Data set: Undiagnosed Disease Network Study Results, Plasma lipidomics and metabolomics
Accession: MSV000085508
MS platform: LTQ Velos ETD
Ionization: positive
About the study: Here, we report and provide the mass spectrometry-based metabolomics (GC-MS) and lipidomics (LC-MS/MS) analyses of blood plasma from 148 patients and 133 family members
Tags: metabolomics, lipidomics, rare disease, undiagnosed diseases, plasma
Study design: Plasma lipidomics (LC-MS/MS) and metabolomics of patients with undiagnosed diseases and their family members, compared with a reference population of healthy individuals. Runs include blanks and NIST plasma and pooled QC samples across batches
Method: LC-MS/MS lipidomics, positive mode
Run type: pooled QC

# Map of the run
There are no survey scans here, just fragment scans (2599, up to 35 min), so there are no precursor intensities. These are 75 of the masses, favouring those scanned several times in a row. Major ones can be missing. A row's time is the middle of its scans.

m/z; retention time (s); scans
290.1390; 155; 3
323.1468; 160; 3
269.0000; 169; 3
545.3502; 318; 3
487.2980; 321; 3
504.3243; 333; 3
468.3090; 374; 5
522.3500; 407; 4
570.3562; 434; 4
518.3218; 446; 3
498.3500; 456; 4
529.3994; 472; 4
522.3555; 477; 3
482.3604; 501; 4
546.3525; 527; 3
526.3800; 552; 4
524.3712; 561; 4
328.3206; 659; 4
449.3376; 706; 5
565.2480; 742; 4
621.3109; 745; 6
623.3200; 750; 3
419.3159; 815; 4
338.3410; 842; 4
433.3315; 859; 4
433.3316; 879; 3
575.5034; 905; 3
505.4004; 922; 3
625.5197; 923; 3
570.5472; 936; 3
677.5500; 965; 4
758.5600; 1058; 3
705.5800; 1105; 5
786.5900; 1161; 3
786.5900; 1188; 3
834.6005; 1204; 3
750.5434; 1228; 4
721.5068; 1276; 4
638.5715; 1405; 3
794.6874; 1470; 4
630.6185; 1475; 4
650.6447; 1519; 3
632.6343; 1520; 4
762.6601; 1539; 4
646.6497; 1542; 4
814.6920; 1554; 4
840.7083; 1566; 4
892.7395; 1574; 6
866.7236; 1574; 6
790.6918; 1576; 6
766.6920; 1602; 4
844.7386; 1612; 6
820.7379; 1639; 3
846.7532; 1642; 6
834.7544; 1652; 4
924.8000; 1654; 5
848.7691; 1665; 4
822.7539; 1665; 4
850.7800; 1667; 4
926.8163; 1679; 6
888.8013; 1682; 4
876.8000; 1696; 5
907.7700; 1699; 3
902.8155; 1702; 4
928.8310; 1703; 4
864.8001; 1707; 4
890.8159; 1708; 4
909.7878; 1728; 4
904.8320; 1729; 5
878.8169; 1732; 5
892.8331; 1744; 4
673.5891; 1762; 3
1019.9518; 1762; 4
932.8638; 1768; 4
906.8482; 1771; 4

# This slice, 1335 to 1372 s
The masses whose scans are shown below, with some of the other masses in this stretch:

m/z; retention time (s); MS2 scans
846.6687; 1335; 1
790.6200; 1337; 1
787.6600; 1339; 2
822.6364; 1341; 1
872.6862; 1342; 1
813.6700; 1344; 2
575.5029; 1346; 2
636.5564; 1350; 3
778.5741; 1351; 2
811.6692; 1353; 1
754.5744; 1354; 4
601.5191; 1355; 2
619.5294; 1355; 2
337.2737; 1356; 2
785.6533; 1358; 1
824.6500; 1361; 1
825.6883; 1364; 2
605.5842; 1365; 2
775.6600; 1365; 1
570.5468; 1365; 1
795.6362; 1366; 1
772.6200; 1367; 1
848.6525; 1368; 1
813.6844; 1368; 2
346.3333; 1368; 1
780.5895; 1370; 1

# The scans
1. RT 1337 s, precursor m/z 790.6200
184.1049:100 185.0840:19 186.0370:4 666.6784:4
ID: Tentative composition C47H84NO8+. A better scan would help confirm this. Some main peaks are unassigned, so the spectrum may be mixed.

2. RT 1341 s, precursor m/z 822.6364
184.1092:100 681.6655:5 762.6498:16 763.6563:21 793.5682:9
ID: A weak lead: PC O-40:5, C48H88NO7P, [M+H]+.
Peak assignments: 184.1092: C6H19NO3P+

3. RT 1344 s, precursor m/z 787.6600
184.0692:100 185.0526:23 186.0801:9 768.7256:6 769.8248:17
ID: Tentative composition C45H90N2O6P+. What was isolated is the M+2 isotope of that ion.

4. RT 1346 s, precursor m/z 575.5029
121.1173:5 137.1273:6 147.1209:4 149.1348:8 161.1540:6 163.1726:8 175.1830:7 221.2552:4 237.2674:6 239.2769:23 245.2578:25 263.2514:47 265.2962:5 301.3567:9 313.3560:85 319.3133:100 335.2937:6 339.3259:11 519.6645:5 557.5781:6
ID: Ion formula C37H67O4+; adduct and structure open. A better scan would help confirm this.

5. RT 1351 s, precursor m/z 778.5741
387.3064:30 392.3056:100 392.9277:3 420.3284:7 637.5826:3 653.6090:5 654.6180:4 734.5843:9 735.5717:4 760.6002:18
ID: Ion formula C45H81NO7P+; adduct and structure open. A better scan would help confirm this.
Peak assignments: 734.5843: C44H81NO5P+ (loss of CO2); 654.6180: C44H80NO2+; 420.3284: C29H42NO+; 387.3064: C29H39+

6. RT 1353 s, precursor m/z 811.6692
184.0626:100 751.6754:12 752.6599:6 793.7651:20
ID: Likely the lipid SM 42:3;O2 (C47H91N2O6P, [M+H]+). A better scan would help confirm this.
Peak assignments: 184.0626: C11H8N2O+•

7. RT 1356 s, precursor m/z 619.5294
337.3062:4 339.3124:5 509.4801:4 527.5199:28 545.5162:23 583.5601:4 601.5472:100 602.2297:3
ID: Likely inorganic or metal-containing ion.

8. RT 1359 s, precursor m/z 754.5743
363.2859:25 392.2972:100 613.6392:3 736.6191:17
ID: Ion formula C43H81NO7P+; adduct and structure open. A better scan would help confirm this.

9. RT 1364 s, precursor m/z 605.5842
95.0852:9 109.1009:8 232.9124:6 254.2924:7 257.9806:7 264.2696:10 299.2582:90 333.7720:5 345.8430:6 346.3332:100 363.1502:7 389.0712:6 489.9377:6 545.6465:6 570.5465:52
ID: Likely inorganic or metal-containing ion. A better scan would help confirm this.

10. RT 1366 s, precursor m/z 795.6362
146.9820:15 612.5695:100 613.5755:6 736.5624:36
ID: C44H89N2NaO6P+; most likely C44H89N2O6P as [M+Na]+. No structure assigned.
Peak assignments: 736.5624: C41H80NNaO6P+ (loss of C3H9N); 146.9820: C2H5NaO4P+

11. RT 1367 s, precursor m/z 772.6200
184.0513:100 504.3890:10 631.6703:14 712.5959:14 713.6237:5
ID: Likely the lipid PC O-36:2 (C44H86NO7P, [M+H]+).
Peak assignments: 713.6237: C43H86O5P+ (loss of CHNO2)

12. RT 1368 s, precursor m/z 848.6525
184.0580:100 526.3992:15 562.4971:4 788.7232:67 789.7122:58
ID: Ion formula C50H91NO7P+; adduct and structure open. A better scan would help confirm this.

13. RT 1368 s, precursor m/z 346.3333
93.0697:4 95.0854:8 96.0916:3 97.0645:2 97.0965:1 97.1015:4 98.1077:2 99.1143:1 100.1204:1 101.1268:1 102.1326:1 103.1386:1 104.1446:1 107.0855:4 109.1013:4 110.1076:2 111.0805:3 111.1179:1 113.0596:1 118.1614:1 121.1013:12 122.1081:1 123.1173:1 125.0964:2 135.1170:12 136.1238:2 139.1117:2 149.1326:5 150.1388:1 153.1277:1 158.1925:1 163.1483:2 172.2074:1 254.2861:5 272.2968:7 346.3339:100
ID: Ranked ion formulas (unconfirmed): C20H44NO3+, score 0.19. Low-mass fragments fit 135.1170 C10H15+, 125.0964 C8H13O+, 123.1173 C9H15+, 121.1013 C9H13+, 111.0805 C7H11O+, 109.1013 C8H13+, 107.0855 C8H11+, 97.1015 C7H13+, 95.0854 C7H11+, 93.0697 C7H9+.

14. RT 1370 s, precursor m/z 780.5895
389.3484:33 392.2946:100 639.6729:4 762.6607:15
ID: C45H83NO7P+; most likely C45H82NO7P as [M+H]+. No structure assigned.

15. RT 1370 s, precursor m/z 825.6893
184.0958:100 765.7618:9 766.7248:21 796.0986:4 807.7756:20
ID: Tentative composition C48H94N2O6P+. A better scan would help confirm this.

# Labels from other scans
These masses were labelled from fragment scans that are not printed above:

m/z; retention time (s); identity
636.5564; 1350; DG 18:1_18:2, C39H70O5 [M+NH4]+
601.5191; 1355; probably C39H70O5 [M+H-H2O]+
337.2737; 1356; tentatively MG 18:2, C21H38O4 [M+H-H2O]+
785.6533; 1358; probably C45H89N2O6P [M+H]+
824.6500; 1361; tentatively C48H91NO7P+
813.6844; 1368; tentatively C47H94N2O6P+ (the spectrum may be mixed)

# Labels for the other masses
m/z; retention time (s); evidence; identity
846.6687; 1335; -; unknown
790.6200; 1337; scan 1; tentatively C47H84NO8+ (the spectrum may be mixed)
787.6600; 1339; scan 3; perhaps an isotope peak of C45H90N2O6P+
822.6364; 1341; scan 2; tentatively PC O-40:5, C48H88NO7P [M+H]+
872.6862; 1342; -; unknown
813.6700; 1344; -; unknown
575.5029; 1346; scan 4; probably C37H67O4+
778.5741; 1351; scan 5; probably C45H81NO7P+
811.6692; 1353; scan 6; likely SM 42:3;O2, C47H91N2O6P [M+H]+
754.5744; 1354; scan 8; probably C43H81NO7P+
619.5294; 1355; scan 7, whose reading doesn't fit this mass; unknown
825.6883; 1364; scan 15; tentatively C48H94N2O6P+
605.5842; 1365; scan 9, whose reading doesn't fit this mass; unknown
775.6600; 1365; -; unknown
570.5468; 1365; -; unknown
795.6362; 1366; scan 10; probably C44H89N2O6P [M+Na]+
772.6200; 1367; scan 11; likely PC O-36:2, C44H86NO7P [M+H]+
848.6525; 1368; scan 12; probably C50H91NO7P+
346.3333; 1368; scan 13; unknown
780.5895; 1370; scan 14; probably C45H82NO7P [M+H]+